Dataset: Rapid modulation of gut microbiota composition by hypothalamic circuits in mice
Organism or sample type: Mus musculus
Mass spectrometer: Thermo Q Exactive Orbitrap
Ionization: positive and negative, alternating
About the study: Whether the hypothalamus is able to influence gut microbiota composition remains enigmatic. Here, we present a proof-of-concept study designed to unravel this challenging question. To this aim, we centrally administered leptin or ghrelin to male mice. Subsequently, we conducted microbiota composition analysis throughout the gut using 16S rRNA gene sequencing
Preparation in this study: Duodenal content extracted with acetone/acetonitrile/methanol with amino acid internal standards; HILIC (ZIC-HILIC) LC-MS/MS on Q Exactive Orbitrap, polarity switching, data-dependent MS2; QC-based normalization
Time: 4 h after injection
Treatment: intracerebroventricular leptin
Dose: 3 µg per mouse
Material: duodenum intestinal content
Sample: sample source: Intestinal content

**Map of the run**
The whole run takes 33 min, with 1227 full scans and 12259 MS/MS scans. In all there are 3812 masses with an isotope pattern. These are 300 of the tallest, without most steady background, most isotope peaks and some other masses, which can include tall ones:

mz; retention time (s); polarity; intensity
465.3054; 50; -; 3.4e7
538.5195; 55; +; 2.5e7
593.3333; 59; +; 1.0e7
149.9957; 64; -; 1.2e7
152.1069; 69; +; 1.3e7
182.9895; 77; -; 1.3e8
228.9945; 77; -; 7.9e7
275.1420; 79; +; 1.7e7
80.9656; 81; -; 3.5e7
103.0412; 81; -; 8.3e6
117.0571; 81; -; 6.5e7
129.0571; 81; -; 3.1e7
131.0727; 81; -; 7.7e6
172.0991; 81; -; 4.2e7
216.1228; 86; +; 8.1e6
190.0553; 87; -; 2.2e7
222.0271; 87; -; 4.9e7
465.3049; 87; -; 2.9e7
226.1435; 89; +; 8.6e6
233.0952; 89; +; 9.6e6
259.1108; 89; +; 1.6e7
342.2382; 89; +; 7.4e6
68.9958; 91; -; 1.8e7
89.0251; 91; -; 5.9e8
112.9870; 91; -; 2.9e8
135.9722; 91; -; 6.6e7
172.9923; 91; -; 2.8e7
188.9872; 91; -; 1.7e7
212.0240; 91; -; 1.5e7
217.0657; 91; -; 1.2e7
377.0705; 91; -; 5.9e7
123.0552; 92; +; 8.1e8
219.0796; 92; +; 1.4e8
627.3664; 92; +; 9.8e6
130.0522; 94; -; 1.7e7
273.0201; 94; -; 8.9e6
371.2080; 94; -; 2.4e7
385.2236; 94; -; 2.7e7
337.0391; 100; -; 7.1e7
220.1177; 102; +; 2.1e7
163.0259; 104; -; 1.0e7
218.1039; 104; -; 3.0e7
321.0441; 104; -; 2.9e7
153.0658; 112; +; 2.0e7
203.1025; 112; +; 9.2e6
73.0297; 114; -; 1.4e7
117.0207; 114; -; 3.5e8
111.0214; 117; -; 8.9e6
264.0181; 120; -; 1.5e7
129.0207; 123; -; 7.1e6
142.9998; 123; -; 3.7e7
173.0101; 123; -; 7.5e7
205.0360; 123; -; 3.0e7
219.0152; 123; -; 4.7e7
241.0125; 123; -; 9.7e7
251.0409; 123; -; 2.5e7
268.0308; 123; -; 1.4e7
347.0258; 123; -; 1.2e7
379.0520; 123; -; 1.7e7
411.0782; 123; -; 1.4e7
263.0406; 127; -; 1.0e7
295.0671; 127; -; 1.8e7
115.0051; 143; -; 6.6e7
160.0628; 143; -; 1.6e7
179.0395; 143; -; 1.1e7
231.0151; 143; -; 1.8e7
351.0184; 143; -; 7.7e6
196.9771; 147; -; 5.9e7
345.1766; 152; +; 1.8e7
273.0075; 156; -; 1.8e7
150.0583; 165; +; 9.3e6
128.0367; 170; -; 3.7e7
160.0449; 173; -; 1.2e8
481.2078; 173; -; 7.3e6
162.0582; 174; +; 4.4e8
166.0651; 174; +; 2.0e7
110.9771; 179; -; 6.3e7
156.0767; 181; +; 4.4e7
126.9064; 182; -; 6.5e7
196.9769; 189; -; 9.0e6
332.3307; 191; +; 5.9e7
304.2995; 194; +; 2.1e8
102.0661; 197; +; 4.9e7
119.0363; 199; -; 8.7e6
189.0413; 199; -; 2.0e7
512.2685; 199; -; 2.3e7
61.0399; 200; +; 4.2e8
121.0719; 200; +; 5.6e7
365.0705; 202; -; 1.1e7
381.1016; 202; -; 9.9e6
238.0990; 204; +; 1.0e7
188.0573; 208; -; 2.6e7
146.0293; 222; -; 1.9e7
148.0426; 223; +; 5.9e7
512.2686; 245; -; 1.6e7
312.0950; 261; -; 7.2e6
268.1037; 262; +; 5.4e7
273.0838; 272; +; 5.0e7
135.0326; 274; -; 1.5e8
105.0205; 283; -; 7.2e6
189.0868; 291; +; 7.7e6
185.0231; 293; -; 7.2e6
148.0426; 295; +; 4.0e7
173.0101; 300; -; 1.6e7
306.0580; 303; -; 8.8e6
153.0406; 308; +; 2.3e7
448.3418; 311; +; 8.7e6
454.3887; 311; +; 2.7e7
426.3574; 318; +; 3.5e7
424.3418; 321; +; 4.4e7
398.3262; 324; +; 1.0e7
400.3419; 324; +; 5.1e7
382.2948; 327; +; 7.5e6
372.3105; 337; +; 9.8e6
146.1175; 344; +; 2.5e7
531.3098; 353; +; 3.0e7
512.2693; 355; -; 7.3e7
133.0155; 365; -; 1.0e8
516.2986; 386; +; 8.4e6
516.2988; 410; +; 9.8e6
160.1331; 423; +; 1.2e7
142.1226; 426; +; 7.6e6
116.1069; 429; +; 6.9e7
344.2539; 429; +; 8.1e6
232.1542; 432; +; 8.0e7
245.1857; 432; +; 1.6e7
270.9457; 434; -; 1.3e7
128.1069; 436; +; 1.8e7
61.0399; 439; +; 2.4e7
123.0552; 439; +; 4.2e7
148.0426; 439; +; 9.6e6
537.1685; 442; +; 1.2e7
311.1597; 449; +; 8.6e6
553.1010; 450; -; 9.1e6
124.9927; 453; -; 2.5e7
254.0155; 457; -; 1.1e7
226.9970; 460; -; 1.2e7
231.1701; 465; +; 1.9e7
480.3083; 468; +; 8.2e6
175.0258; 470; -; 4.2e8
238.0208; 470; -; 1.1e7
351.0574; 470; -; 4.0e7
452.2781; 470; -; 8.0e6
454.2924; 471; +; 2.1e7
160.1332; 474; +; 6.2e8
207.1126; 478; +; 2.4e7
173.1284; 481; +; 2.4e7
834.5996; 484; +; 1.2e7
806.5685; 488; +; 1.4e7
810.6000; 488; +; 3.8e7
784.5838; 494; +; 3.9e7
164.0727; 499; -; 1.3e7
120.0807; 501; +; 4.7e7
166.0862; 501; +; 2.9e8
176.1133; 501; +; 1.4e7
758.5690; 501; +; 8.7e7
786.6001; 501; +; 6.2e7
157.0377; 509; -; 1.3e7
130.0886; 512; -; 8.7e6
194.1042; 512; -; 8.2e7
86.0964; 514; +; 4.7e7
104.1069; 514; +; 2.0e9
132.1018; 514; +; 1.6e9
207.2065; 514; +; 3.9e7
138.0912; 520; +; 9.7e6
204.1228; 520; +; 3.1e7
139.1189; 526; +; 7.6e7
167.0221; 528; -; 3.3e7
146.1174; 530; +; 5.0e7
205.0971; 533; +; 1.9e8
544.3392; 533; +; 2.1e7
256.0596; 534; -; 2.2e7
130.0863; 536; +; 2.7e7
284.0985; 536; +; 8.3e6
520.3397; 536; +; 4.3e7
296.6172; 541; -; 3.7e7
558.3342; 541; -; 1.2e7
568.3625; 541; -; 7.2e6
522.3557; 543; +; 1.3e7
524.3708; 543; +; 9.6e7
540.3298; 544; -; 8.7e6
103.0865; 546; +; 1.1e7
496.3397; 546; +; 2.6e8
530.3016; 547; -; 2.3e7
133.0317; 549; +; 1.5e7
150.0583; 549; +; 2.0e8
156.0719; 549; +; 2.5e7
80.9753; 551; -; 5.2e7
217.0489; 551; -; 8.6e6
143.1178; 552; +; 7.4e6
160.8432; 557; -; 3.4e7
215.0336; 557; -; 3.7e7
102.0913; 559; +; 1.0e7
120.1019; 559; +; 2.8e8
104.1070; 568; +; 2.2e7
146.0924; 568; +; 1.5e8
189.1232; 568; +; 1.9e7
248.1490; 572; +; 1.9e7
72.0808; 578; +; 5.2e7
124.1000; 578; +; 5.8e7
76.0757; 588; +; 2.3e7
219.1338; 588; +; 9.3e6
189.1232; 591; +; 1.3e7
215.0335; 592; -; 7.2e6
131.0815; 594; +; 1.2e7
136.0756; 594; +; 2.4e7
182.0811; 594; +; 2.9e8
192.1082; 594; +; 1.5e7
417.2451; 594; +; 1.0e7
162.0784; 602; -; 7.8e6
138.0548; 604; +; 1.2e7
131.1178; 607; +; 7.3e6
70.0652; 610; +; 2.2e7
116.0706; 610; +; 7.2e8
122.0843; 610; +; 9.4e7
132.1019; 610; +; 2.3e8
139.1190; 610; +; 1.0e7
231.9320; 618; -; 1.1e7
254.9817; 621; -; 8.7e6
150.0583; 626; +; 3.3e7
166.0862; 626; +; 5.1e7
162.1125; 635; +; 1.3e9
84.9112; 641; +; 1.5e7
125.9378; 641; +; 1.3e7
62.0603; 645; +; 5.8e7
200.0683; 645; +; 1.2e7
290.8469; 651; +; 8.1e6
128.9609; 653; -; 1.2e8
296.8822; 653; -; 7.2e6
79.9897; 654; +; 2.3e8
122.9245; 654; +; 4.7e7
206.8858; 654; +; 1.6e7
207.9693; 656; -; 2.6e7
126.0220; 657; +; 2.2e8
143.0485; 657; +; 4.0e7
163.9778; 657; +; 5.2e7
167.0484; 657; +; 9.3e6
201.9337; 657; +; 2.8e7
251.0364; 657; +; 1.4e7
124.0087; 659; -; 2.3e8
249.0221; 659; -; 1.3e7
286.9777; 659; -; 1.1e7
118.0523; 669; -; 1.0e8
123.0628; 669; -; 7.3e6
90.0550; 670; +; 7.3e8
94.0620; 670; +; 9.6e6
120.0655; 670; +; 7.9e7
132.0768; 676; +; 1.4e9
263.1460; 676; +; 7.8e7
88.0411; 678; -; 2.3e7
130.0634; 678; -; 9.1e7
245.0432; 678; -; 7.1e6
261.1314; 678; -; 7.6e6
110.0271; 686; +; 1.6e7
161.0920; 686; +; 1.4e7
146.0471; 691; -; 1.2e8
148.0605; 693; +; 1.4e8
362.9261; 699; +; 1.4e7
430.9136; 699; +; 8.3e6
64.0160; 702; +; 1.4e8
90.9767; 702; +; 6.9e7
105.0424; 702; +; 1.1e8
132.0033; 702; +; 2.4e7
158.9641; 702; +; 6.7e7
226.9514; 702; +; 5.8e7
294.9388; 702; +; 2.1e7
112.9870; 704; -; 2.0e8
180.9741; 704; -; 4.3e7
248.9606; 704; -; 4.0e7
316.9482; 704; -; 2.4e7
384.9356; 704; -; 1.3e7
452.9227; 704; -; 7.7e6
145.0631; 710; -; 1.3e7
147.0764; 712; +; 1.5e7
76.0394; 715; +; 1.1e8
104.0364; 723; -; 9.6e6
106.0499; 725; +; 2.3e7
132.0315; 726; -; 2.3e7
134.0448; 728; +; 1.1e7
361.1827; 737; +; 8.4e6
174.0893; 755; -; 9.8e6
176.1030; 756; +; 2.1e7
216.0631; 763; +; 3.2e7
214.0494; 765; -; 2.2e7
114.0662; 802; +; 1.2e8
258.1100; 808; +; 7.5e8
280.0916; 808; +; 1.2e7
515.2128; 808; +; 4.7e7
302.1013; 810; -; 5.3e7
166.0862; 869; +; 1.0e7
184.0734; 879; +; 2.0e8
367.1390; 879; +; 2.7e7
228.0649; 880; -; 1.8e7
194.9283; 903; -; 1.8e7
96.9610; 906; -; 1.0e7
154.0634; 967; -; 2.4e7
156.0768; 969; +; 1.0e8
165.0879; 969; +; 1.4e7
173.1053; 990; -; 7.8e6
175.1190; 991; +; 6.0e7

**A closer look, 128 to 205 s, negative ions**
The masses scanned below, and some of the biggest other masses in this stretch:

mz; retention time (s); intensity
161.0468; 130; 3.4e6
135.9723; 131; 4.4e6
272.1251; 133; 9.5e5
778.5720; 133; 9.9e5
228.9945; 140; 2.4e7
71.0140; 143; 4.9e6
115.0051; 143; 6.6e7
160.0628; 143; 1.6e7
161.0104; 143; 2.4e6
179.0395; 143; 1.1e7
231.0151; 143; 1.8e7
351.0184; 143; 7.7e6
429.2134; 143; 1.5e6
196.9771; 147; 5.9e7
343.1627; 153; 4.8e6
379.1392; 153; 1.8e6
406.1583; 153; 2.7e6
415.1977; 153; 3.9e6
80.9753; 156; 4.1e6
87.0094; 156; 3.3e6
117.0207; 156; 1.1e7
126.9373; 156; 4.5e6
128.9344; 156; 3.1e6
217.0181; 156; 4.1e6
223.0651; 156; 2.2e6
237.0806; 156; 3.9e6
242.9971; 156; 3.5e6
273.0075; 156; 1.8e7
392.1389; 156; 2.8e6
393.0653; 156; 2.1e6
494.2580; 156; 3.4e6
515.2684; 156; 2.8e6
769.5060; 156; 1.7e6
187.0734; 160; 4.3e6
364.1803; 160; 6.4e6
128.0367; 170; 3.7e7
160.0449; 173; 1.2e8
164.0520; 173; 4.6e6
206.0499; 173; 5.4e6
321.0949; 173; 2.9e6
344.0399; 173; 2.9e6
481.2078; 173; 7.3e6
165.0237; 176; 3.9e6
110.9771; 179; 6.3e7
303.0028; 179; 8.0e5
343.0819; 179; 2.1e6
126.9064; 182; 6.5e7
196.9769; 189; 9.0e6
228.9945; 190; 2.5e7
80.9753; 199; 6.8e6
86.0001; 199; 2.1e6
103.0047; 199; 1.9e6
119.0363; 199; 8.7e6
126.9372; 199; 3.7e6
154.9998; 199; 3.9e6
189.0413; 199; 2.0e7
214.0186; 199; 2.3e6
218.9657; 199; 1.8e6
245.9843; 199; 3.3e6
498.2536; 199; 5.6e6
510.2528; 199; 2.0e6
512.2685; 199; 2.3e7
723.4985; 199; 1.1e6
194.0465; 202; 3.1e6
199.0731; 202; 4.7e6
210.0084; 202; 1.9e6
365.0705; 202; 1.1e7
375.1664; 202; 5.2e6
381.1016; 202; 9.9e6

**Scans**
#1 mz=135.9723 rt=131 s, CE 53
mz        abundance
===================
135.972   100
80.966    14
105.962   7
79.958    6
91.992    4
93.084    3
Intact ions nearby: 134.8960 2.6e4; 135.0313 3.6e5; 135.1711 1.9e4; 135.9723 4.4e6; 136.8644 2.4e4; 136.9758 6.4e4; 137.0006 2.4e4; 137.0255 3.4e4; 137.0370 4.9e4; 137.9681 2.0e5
Likely inorganic or metal-containing ion. A better scan would help confirm this.

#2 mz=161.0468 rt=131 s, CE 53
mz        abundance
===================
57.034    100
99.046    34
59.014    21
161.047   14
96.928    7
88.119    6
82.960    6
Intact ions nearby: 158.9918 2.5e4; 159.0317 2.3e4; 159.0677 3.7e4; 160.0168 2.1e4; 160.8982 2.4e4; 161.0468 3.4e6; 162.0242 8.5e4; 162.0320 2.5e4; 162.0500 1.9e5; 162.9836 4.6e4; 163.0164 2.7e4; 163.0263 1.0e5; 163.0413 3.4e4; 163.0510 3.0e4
Assigned product ions: 59.014 C2H3O2-, 57.034 C3H5O-. Likely formula C6H10O5 ([M-H]-, ion C6H9O5-).
Structure candidates for C6H10O5 [M-H]-, most likely first: Meglutol, CC(O)(CC(=O)O)CC(=O)O, p=0.31 | 3-Hydroxyadipic acid, O=C(O)CCC(O)CC(=O)O, p=0.04 | none of these, p=0.65

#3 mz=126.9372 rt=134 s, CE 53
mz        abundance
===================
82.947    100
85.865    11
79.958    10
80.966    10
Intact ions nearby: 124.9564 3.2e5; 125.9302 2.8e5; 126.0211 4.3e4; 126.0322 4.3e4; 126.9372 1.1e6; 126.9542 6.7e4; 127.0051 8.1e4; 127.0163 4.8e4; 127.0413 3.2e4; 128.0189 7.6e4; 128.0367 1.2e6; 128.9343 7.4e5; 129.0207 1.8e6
Likely inorganic or metal-containing ion.

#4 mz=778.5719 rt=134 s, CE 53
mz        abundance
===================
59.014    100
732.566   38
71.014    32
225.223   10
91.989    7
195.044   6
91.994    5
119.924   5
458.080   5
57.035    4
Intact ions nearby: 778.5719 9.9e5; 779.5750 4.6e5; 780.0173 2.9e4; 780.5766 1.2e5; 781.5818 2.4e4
Precursor loses CH2O2 to 732.566. Best ion formula, uncertain: C41H80NO12-.

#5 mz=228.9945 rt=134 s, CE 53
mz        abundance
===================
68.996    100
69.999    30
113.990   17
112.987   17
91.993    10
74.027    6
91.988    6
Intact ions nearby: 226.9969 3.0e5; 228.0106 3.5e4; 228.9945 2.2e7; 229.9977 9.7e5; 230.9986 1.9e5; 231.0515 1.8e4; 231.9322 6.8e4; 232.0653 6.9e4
Composition C4H3F6O4-; not identified further. Class: Organooxygen compounds. A better scan would help confirm this.

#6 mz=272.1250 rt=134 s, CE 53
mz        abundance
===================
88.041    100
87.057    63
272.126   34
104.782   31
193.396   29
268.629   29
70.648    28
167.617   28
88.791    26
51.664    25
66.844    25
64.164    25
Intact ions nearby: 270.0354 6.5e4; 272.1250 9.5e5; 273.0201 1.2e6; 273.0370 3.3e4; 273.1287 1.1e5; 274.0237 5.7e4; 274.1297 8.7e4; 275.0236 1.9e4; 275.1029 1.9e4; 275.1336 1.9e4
Best ion formula, uncertain: C11H18N3O5-. A better scan would help confirm this. Some main peaks are unassigned, so the spectrum may be mixed.

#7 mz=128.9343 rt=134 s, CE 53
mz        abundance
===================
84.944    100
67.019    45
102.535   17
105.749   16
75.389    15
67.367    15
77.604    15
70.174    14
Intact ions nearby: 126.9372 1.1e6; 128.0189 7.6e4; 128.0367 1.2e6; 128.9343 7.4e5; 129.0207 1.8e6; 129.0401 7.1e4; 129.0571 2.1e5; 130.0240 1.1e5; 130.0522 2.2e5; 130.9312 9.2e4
Likely inorganic or metal-containing ion. A better scan would help confirm this. The spectrum may be mixed.

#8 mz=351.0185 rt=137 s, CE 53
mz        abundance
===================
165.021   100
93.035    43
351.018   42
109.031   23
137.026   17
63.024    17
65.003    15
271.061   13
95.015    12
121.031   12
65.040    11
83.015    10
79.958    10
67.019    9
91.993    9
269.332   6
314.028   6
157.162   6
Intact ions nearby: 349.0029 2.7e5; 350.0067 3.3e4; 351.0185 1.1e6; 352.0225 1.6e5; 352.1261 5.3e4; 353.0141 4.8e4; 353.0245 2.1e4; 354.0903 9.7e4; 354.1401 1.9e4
Precursor loses SO3 to 271.061. Likely formula C15H12O8S ([M-H]-, ion C15H11O8S-).

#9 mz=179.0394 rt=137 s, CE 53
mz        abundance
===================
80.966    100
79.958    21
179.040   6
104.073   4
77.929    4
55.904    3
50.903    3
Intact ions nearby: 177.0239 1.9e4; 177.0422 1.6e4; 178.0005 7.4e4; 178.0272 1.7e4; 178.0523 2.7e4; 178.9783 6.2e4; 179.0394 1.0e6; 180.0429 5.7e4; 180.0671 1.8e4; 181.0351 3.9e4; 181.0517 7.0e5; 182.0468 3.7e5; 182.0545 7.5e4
Likely inorganic or metal-containing ion. A better scan would help confirm this.

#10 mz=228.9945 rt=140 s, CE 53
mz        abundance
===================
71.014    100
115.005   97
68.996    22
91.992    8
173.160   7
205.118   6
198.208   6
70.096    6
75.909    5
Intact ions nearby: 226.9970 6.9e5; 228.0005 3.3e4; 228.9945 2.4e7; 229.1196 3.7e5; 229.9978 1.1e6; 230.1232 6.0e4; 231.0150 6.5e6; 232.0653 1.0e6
Composition C4H3F6O4-; not identified further. A better scan would help confirm this.

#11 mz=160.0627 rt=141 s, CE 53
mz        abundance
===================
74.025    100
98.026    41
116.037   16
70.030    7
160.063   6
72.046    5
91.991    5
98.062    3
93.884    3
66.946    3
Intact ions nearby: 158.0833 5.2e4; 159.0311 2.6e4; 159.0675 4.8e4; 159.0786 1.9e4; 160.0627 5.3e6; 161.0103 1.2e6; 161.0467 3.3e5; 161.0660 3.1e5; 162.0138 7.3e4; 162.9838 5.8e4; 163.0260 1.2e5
Low-mass fragments fit 74.025 C2H4NO2-, 72.046 C3H6NO-, 70.030 C3H4NO-. Commonly read as 74.025 (glycinate), though other structures fit. Formula: undetermined. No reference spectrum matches.

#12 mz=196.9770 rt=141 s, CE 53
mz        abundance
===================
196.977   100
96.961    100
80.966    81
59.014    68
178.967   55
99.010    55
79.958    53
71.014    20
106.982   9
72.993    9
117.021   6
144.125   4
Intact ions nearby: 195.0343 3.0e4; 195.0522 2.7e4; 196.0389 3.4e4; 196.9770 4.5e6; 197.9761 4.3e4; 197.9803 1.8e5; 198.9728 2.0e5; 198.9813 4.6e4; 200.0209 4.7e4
Precursor loses H2O to 178.967. Low-mass fragments fit 72.993 C2HO3-, 71.014 C3H3O2-, 59.014 C2H3O2-. Formula: undetermined. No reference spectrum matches.

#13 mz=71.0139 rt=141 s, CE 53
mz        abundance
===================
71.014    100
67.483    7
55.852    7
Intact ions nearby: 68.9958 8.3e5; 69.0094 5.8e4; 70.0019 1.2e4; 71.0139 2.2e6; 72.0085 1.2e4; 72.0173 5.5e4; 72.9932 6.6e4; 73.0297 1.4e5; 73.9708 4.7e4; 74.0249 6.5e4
Composition C3H3O2-; not identified further. May be an in-source fragment.

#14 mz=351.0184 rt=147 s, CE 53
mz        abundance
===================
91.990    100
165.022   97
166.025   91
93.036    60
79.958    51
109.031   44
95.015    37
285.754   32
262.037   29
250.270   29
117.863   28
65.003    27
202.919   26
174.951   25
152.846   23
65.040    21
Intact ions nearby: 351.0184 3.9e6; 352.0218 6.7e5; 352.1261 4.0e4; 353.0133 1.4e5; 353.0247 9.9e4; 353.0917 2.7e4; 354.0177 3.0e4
Composition C15H11O8S-; not identified further. A better scan would help confirm this.

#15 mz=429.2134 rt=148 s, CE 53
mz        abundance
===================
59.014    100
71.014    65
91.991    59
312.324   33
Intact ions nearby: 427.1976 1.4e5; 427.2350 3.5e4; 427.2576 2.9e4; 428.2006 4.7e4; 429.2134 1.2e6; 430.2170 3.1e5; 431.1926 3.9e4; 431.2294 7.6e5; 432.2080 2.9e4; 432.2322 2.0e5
Best ion formula, uncertain: C21H33O9-. A better scan would help confirm this.

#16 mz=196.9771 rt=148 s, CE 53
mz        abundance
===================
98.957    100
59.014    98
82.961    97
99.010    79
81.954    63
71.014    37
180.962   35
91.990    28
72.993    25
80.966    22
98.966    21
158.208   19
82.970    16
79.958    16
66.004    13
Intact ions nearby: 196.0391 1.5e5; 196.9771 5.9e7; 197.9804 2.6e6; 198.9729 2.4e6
Low-mass fragments fit 72.993 C2HO3-, 71.014 C3H3O2-, 59.014 C2H3O2-. Formula: undetermined. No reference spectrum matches.

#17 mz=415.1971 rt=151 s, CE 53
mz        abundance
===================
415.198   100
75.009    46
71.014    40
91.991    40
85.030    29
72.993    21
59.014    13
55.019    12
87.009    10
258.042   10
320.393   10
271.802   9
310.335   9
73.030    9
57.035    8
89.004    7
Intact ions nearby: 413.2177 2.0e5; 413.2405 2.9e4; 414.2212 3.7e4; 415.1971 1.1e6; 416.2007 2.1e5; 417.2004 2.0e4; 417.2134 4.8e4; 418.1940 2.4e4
Likely formula C20H32O9 ([M-H]-, ion C20H31O9-).

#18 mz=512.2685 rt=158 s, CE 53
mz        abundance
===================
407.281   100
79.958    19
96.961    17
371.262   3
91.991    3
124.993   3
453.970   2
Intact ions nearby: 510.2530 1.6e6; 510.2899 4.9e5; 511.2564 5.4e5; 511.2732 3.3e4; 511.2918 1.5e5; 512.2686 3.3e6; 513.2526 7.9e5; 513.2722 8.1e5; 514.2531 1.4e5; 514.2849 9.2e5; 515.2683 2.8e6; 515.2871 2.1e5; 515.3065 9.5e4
Best ion formula, uncertain: C26H42NO7S-. Class: Steroids and steroid derivatives.
Structure candidates for C26H43NO7S [M-H]-, most likely first: CC(CCC(=O)O)C1CCC2C3C(O)CC4CC(OC(=O)NS(C)=O)CCC4(C)C3CC(O)C12C (in silico), p=0.13 | none of these, p=0.87

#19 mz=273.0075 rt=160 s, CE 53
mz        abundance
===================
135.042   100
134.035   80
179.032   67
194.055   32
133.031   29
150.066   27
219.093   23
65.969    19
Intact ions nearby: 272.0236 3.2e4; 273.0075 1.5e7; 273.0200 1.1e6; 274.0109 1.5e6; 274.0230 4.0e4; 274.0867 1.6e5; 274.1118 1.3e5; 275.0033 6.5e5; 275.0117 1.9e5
Best ion formula, uncertain: C10H9O7S-. Some main peaks are unassigned, so the spectrum may be mixed.

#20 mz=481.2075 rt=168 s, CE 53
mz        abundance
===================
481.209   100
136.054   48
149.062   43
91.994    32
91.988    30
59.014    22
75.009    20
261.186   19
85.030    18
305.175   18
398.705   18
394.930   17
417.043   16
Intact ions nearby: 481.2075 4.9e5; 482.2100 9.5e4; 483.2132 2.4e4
Precursor loses C6H8O6 to 305.175. Best ion formula, uncertain: C24H33O10-. A better scan would help confirm this.

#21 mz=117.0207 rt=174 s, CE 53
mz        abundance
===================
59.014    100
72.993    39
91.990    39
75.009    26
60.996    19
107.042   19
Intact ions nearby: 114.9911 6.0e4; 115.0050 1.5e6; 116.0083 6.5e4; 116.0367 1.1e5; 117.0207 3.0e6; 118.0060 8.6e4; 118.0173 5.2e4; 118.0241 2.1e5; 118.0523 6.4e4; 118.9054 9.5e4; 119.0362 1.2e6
Precursor loses C2H2O to 75.009. Low-mass fragments fit 75.009 C2H3O3-, 72.993 C2HO3-, 59.014 C2H3O2-. Formula: undetermined. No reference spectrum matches.

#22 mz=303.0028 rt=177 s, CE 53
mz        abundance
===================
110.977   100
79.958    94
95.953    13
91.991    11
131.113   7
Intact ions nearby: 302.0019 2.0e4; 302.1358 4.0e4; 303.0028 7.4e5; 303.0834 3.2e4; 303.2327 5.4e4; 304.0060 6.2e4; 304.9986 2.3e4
Likely calcium adduct ion: CaC9H11O9-.

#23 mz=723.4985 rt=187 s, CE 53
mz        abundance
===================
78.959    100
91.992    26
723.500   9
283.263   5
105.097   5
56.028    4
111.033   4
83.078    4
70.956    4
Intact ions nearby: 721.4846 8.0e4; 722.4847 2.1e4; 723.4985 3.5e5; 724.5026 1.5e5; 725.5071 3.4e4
Tentatively the lipid PA 38:4 (C41H73O8P, [M-H]-). A better scan would help confirm this.

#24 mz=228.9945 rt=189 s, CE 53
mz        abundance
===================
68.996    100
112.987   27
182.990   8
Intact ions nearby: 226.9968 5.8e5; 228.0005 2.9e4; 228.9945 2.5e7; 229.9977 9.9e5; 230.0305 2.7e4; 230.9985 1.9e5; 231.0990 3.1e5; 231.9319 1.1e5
Assigned product ions: 182.990 C3HF6O2-, 68.996 CF3-. Best ion formula, uncertain: C4H3F6O4-.

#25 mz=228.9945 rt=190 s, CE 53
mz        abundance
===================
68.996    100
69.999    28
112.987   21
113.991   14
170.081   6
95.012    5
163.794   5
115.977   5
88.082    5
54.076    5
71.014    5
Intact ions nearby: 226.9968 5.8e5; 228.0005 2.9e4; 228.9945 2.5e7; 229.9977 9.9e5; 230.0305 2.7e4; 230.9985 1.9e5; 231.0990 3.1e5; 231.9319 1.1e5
Composition C4H3F6O4-; not identified further. Class: Organooxygen compounds. A better scan would help confirm this.

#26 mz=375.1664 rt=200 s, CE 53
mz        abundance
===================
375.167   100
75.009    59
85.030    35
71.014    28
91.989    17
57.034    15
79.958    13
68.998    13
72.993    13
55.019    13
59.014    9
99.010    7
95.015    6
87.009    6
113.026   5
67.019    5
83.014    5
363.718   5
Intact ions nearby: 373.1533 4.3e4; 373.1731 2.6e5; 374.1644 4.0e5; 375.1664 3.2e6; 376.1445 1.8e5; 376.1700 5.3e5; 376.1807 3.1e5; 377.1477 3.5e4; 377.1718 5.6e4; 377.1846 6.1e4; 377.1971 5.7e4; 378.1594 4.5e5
Level 4: C17H27O9-.

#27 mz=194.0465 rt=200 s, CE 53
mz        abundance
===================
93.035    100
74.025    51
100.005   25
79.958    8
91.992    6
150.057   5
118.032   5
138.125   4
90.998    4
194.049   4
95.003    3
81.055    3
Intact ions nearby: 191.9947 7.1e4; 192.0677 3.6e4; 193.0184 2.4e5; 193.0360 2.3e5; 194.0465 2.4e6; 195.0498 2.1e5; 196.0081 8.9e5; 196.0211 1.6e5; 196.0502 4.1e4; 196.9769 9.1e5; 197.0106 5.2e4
Peaks explained: 100.005 C3H2NO3-, 93.035 C6H5O-, 74.025 C2H4NO2-. Level 2: 4-Hydroxyhippuric acid | C9H9NO4 | [M-H]- | O=C(O)CNC(=O)c1ccc(O)cc1. Belongs to Benzenoids > Benzene and substituted derivatives.

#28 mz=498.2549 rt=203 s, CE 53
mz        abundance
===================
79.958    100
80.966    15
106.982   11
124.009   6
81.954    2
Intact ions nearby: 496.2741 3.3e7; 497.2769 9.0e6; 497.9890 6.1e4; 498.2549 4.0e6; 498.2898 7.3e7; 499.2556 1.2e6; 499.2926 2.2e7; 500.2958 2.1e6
Likely formula C25H41NO7S ([M-H]-, ion C25H40NO7S-). The spectrum may be mixed.
Structure candidates for C25H41NO7S [M-H]-, most likely first: CC(CC(=O)NCCS(=O)(=O)O)C1CCC2C3C(=O)CC4CC(O)CCC4(C)C3CC(O)C12C (in silico), p=0.12 | none of these, p=0.88

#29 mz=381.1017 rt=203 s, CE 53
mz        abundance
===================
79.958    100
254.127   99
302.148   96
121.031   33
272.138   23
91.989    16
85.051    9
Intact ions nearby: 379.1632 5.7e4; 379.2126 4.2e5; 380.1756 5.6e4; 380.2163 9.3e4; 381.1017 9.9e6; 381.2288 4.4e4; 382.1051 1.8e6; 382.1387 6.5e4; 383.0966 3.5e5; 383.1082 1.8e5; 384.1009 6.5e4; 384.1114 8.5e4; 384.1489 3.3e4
Composition C18H21O7S-; not identified further. A better scan would help confirm this. Some main peaks are unassigned, so the spectrum may be mixed.

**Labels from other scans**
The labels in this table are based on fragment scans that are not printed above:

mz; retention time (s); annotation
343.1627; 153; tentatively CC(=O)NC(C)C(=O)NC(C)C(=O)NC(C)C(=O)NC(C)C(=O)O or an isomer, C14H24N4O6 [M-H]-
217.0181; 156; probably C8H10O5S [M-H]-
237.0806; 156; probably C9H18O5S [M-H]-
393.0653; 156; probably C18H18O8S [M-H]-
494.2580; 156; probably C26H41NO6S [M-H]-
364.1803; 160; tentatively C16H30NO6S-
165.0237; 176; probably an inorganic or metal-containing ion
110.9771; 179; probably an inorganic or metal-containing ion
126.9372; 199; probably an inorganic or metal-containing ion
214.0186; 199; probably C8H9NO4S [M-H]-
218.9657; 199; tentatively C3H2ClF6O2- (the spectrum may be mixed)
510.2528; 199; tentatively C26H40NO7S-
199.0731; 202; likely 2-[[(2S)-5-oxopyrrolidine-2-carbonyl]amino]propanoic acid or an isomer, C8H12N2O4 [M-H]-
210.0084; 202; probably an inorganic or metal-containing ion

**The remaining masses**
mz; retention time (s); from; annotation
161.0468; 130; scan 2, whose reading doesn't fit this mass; unlabelled
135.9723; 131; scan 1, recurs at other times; probably an inorganic or metal-containing ion (perhaps background, or a peak's tail)
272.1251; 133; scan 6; tentatively C11H18N3O5- (the spectrum may be mixed)
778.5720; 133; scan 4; tentatively C41H80NO12-
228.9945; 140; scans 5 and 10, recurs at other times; probably C4H3F6O4- (perhaps background, or a peak's tail)
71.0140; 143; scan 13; probably C3H3O2-
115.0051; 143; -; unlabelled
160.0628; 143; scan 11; unlabelled
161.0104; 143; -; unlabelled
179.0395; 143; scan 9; probably an inorganic or metal-containing ion
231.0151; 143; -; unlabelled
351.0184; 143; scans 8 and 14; probably C15H12O8S [M-H]-
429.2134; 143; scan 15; tentatively C21H33O9-
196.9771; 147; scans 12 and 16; unlabelled
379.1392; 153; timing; probably [M+Cl]- of the molecule that gives 343.1627 (C14H24N4O6)
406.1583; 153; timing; probably [M+NO3]- of the molecule that gives 343.1627 (C14H24N4O6)
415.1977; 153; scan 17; probably C20H32O9 [M-H]-
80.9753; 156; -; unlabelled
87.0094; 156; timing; probably an in-source fragment of the molecule that gives 415.1977 (C20H32O9)
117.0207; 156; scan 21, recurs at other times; unlabelled (perhaps background, or a peak's tail)
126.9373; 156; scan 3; probably an inorganic or metal-containing ion
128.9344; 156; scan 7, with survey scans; probably an isotope peak of 126.9373
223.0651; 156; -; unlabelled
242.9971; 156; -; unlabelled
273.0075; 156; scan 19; tentatively C10H9O7S- (the spectrum may be mixed)
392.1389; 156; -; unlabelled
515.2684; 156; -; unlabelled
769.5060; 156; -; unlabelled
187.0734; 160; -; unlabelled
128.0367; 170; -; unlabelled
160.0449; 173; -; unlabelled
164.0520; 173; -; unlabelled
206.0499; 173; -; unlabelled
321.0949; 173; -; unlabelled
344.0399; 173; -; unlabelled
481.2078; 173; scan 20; tentatively C24H33O10-
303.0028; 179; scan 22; probably a calcium adduct ion
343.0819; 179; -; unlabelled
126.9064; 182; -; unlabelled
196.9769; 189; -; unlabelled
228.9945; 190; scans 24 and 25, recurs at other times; tentatively C4H3F6O4- (perhaps background, or a peak's tail)
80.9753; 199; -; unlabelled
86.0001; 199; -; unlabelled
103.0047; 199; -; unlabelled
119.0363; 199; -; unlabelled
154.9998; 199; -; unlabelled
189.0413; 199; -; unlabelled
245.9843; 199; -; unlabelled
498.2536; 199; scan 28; probably C25H41NO7S [M-H]- (the spectrum may be mixed)
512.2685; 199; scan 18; tentatively C26H42NO7S-
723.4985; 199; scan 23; tentatively PA 38:4, C41H73O8P [M-H]-
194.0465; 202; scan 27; putatively 4-Hydroxyhippuric acid, C9H9NO4 [M-H]-
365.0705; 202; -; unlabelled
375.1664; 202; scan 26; C17H27O9-
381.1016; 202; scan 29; probably C18H21O7S- (the spectrum may be mixed)

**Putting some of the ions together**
- At 153 s, 3 masses probably come from one molecule, tentatively CC(=O)NC(C)C(=O)NC(C)C(=O)NC(C)C(=O)NC(C)C(=O)O or an isomer (C14H24N4O6): 343.1627 [M-H]-, 379.1392 [M+Cl]- and 406.1583 [M+NO3]-.
- At 153 s, 2 masses probably come from one molecule, C20H32O9: 415.1977 [M-H]- and 87.0094 fragment.